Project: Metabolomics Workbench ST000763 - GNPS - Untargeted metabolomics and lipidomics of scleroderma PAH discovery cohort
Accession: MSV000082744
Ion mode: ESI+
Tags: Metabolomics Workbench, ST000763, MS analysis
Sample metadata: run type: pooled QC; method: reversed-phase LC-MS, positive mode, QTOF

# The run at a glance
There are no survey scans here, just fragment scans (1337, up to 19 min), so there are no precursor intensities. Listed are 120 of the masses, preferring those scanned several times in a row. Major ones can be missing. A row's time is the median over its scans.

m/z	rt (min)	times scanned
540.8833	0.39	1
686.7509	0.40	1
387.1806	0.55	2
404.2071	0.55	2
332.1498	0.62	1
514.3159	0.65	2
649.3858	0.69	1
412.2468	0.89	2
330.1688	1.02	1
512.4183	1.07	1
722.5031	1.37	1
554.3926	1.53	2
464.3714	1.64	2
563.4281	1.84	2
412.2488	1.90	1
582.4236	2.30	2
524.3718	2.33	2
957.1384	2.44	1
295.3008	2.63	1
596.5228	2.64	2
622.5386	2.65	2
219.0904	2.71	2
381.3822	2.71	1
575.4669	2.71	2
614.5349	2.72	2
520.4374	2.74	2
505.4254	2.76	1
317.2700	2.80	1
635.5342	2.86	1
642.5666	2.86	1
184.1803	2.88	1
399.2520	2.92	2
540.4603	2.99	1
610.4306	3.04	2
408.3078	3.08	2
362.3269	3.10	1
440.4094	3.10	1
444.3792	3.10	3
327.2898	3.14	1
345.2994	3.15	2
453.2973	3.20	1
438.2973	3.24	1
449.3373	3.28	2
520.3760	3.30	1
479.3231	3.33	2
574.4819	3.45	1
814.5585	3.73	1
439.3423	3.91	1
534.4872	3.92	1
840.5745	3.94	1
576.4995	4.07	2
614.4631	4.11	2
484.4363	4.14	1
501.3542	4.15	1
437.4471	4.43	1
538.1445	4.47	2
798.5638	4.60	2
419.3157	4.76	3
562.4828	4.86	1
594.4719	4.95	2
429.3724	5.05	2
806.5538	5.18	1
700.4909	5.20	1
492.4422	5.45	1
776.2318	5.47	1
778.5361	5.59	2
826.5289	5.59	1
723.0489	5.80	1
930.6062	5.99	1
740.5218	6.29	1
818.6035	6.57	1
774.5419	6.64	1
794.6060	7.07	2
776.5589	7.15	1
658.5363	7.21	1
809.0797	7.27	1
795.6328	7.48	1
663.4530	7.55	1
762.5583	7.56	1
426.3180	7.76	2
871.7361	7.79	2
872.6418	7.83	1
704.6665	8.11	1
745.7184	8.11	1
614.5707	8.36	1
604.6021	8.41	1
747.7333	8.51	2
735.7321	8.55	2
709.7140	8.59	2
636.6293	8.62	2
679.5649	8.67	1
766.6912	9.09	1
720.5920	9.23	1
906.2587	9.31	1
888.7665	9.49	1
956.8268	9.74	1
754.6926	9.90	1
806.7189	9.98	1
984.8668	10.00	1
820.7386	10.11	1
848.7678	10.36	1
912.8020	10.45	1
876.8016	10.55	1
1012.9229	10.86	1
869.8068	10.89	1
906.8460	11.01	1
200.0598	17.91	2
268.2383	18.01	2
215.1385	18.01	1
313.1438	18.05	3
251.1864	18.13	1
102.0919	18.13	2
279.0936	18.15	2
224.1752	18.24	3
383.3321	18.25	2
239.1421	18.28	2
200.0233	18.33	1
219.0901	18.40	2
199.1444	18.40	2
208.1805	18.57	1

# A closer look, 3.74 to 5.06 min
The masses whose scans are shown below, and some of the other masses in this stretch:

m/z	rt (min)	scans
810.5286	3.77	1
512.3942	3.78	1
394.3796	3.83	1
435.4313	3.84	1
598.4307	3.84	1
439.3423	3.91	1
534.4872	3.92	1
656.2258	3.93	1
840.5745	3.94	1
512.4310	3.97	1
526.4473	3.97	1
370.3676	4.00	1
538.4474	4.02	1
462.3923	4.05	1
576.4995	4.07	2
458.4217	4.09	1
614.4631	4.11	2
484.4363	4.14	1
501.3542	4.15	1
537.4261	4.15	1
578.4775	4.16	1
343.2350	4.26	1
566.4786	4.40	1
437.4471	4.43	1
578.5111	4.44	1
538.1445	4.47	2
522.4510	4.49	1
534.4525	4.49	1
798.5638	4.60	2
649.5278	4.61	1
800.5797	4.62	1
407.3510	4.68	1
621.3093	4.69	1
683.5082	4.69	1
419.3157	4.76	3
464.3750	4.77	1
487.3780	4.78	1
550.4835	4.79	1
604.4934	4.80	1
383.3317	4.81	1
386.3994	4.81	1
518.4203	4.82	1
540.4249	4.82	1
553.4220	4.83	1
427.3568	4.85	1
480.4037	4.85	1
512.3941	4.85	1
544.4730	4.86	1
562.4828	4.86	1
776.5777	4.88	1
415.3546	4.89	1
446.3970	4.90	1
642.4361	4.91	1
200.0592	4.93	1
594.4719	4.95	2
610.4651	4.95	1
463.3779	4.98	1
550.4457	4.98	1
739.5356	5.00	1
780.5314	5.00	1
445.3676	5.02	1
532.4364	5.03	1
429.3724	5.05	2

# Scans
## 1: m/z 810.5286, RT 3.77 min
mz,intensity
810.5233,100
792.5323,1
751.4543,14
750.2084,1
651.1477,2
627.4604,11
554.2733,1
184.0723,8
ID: Best ion formula, uncertain: C42H78NNaO10P+. Another ion of the same compound would help confirm this. (p = 0.66).
Peak formulas, by exact mass: 751.4543 C39H69NaO10P+ (C3H9N lost); 810.5233 C42H78NNaO10P+ (precursor)

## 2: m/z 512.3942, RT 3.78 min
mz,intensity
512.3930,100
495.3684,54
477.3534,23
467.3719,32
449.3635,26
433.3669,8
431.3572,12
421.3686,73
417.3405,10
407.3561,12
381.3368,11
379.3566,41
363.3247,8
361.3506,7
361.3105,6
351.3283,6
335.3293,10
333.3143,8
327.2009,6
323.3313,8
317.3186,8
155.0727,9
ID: Likely formula C29H50O6 ([M+NH4]+, ion C29H54NO6+). (p = 0.87).
Peak formulas, by exact mass: 155.0727 C11H9N+•; 317.3186 C23H41+; 323.3313 C22H43O+; 333.3143 C23H41O+; 335.3293 C23H43O+; 361.3105 C24H41O2+; 363.3247 C24H43O2+; 379.3566 C25H47O2+; 381.3368 C24H45O3+; 421.3686 C27H49O3+ (C2H5NO3 lost); 433.3669 C28H49O3+ (CH5NO3 lost); 449.3635 C28H49O4+ (CH5NO2 lost); 467.3719 C28H51O5+ (CH3NO lost); 495.3684 C29H51O6+ (NH3 lost); 512.3930 C29H54NO6+ (precursor)

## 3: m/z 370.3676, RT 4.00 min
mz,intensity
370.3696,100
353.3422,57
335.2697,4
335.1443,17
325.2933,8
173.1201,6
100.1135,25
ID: Composition C23H48NO2+; not identified further. (p = 0.92).
Peak formulas, by exact mass: 353.3422 C23H45O2+ (NH3 lost); 370.3696 C23H48NO2+ (precursor)

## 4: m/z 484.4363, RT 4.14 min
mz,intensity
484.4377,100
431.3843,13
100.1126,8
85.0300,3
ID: Best ion formula, uncertain: C29H58NO4+. A better scan would help confirm this.

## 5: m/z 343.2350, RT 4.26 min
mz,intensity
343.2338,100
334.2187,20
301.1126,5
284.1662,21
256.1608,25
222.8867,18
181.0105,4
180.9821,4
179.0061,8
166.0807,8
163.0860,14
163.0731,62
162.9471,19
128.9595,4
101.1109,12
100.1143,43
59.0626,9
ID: [M+Na]+ of C19H32N2O2; best candidate, uncertain: Camylofin, CCN(CC)CCNC(C(=O)OCCC(C)C)c1ccccc1.

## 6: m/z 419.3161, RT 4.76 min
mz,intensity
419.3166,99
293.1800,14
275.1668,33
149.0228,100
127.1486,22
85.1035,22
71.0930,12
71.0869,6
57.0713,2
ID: Likely formula C26H42O4 ([M+H]+, ion C26H43O4+). (p = 0.80). Class: Benzene and substituted derivatives. A better scan would help confirm this.
Peak formulas, by exact mass: 127.1486 C9H19+; 149.0228 C8H5O3+; 419.3166 C26H43O4+ (precursor)
Possible structures for C26H42O4 [M+H]+ (probability): 24% Diisononyl phthalate, CC(C)CCCCCCOC(=O)c1ccccc1C(=O)OCCCCCCC(C)C; 3% bis(4,5-dimethylheptyl) benzene-1,2-dicarboxylate, CCC(C)C(C)CCCOC(=O)c1ccccc1C(=O)OCCCC(C)C(C)CC; 3% bis(4,5,5-trimethylhexyl) benzene-1,2-dicarboxylate, CC(CCCOC(=O)c1ccccc1C(=O)OCCCC(C)C(C)(C)C)C(C)(C)C; 3% Bis(3,5,5-trimethylhexyl) phthalate, CC(CCOC(=O)c1ccccc1C(=O)OCCC(C)CC(C)(C)C)CC(C)(C)C; 67% not listed

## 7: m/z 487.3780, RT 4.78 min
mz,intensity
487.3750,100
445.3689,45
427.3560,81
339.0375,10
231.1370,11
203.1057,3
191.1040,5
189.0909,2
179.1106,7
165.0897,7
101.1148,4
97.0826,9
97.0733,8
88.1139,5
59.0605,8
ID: Best ion formula, uncertain: C31H51O4+. A better scan would help confirm this. (p = 0.82).
Peak formulas, by exact mass: 231.1370 C15H19O2+; 427.3560 C29H47O2+ (C2H4O2 lost); 445.3689 C29H49O3+ (C2H2O lost); 487.3750 C31H51O4+ (precursor)

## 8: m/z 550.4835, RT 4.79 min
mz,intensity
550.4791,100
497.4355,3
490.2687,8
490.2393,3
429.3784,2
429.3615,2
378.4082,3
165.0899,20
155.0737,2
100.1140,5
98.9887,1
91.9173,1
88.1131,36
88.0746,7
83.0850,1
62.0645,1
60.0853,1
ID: Formula candidates: C34H64NO4+ 0.61. Assuming C34H64NO4+: assigned ions: 497.4355 C34H57O2+, 378.4082 C26H52N+, 165.0899 C10H13O2+. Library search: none.

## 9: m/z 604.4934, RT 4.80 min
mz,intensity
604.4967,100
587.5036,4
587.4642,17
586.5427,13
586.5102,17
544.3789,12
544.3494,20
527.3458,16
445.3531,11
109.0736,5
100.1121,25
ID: Best ion formula, uncertain: C37H66NO5+.

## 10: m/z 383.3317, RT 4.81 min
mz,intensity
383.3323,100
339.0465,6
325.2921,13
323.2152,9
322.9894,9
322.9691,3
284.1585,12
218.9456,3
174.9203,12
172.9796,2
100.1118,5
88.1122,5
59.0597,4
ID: Low-mass fragments fit 100.1118 C6H14N+, 88.1122 C5H14N+, 59.0597 C2H7N2+. No confident formula. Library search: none.

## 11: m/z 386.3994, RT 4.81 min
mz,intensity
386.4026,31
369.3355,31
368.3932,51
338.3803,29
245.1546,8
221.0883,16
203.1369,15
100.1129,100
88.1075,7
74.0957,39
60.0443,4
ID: Best ion formula, uncertain: C24H52NO2+. (p = 0.89).
Peak formulas, by exact mass: 60.0443 C2H6NO+; 74.0957 C4H12N+; 100.1129 C6H14N+; 338.3803 C23H48N+ (CH4O2 lost); 386.4026 C24H52NO2+ (precursor)
Possible structures (probability): 9% 2-(diethylamino)-3,7,11,15-tetramethylhexadecane-1,3-diol, CCN(CC)C(CO)C(C)(O)CCCC(C)CCCC(C)CCCC(C)C as [M+H]+; 3% Lauryl laurate, CCCCCCCCCCCCOC(=O)CCCCCCCCCCC as [M+NH4]+; 88% not listed

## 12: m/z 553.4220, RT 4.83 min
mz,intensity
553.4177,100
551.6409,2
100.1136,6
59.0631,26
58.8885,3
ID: Best ion formula, uncertain: C31H57N2O6+. Another ion of the same compound would help confirm this.

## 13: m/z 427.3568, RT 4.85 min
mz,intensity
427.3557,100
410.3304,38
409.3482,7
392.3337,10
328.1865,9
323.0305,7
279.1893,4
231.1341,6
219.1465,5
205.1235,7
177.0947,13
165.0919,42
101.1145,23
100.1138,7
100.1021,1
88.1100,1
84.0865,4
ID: Best ion formula, uncertain: C29H47O2+.

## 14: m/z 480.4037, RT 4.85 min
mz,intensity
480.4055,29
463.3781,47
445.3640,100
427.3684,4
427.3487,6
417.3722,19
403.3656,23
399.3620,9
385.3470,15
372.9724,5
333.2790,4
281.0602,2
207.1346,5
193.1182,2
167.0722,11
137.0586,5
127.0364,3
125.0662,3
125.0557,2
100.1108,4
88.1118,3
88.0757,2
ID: Composition C29H54NO4+; not identified further.

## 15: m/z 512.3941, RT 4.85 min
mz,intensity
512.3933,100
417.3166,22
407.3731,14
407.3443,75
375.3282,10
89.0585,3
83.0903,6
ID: Composition C29H54NO6+; not identified further. A better scan would help confirm this.

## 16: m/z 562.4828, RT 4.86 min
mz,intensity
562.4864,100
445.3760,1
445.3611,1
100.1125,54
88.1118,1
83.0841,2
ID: Low-mass fragments fit 100.1125 C6H14N+. Formula candidates: C35H64NO4+ 0.71; C32H68NO4S+ 0.15. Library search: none.

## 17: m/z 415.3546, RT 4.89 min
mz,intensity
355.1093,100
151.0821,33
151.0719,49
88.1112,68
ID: Best ion formula, uncertain: C28H47O2+. A better scan would help confirm this.

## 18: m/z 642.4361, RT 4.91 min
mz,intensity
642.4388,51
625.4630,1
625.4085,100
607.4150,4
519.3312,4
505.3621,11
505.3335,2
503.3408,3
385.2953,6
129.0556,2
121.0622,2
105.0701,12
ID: Best ion formula, uncertain: C38H60NO7+. (p = 0.51).
Peak formulas, by exact mass: 105.0701 C8H9+; 385.2953 C22H41O5+; 519.3312 C30H47O7+; 625.4085 C38H57O7+ (NH3 lost); 642.4388 C38H60NO7+ (precursor)
Possible structures for C38H56O7 [M+NH4]+ (probability): 10% CCCCCCCCCCCCCCCC(=O)OCC(O)C1OC(c2ccc(C)cc2)OC2COC(c3ccc(C)cc3)OC21 (in silico); 90% not listed

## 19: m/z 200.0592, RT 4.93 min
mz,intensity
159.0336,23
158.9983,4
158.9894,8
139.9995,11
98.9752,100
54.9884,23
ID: Reads as calcium adduct ion (CaC7H14NO3+). (p = 0.58)

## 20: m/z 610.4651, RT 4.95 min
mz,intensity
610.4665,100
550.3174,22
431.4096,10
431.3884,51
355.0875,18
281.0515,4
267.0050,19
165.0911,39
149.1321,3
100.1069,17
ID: Likely formula C35H60O7 ([M+NH4]+, ion C35H64NO7+). (p = 0.79).
Peak formulas, by exact mass: 149.1321 C11H17+; 165.0911 C10H13O2+; 431.3884 C29H51O2+; 431.4096 C26H55O4+; 610.4665 C35H64NO7+ (precursor)
Possible structures for C35H60O7 [M+NH4]+ (probability): 46% Cc1c(C)c2c(c(C)c1OC1OC(CO)C(O)C(O)C1O)CCC(C)(CCCC(C)CCCC(C)CCCC(C)C)O2; 4% Cc1c(C)c2c(c(C)c1OC1OC(C(O)CO)C(O)C1O)CCC(C)(CCCC(C)CCCC(C)CCCC(C)C)O2; 3% CCCCCCCCCCCCCCCCC1(C)CCc2c(C)c(OC3OC(CO)C(O)C(O)C3O)c(C)c(C)c2O1; 47% not listed

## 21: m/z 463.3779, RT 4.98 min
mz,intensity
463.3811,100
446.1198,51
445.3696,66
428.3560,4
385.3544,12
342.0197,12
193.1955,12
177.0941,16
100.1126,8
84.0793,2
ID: Best ion formula, uncertain: C29H51O4+.

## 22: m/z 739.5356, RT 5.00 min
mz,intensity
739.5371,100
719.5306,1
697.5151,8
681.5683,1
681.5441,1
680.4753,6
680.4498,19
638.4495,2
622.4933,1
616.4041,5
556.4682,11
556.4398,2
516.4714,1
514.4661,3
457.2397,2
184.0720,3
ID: Best ion formula, uncertain: C39H77N2NaO7P+. (p = 0.77). Class: Sphingolipids.
Peak formulas, by exact mass: 556.4682 C34H63NNaO3+; 638.4495 C34H66NNaO6P+; 697.5151 C38H75NaO7P+ (CH2N2 lost); 739.5371 C39H77N2NaO7P+ (precursor)

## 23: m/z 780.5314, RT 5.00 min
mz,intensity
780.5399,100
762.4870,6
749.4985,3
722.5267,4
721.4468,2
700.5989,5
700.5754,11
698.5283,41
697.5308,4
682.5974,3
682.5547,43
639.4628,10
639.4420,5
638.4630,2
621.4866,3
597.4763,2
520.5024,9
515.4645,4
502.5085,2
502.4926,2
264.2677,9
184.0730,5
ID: Precursor loses SO3 to 700.5754, H3PO4 to 682.5547. No confident formula. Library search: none.

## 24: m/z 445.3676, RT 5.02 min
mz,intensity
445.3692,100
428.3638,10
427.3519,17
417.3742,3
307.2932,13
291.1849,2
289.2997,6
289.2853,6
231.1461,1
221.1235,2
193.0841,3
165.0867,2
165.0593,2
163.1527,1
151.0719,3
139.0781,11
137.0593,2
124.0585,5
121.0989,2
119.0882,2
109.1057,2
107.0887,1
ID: Best ion formula, uncertain: C29H49O3+. A better scan would help confirm this.

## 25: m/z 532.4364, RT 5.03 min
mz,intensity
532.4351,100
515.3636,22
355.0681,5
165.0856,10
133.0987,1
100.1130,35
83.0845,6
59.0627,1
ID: Low-mass fragments fit 100.1130 C6H14N+, 83.0845 C6H11+. No confident formula. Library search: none.

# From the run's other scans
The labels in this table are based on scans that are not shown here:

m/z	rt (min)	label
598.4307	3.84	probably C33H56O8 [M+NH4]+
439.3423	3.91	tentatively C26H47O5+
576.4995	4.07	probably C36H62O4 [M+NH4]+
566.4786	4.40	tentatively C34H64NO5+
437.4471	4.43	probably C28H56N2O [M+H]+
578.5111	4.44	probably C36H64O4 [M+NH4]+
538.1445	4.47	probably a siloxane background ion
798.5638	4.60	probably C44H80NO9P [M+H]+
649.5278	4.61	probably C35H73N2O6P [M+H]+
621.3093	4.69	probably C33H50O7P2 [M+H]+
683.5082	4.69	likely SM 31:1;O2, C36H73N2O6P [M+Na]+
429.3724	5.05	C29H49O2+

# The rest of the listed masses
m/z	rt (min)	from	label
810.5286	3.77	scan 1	tentatively C42H78NNaO10P+
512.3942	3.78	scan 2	probably C29H50O6 [M+NH4]+
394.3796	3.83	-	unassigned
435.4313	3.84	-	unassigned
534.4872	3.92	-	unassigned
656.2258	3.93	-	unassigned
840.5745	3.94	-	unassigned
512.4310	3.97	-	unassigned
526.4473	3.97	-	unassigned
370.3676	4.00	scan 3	C23H48NO2+
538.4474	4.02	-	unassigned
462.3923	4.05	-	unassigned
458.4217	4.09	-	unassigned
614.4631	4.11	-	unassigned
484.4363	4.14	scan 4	tentatively C29H58NO4+
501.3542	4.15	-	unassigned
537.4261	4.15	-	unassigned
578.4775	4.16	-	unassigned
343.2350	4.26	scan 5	tentatively Camylofin, C19H32N2O2 [M+Na]+
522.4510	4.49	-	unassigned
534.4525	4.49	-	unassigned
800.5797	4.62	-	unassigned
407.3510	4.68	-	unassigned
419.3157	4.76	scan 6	probably C26H42O4 [M+H]+
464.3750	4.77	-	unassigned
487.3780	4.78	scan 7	tentatively C31H51O4+
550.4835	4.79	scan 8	unassigned
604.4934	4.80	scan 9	tentatively C37H66NO5+
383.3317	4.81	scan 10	unassigned
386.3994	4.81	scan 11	tentatively C24H52NO2+
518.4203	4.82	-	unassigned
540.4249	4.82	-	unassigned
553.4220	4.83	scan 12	tentatively C31H57N2O6+
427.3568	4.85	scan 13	tentatively C29H47O2+
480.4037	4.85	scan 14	probably C29H54NO4+
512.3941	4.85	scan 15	probably C29H54NO6+
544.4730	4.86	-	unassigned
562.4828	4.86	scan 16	unassigned
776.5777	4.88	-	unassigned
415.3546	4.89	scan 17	tentatively C28H47O2+
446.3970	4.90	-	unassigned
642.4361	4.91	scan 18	tentatively C38H60NO7+
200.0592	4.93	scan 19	probably a calcium adduct ion
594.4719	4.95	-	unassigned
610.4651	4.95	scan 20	probably C35H60O7 [M+NH4]+
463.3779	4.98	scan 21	tentatively C29H51O4+
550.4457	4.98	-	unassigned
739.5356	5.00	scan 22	tentatively C39H77N2NaO7P+
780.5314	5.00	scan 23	unassigned
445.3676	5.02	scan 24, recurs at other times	tentatively C29H49O3+ (perhaps background, or a peak's tail)
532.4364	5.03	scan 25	unassigned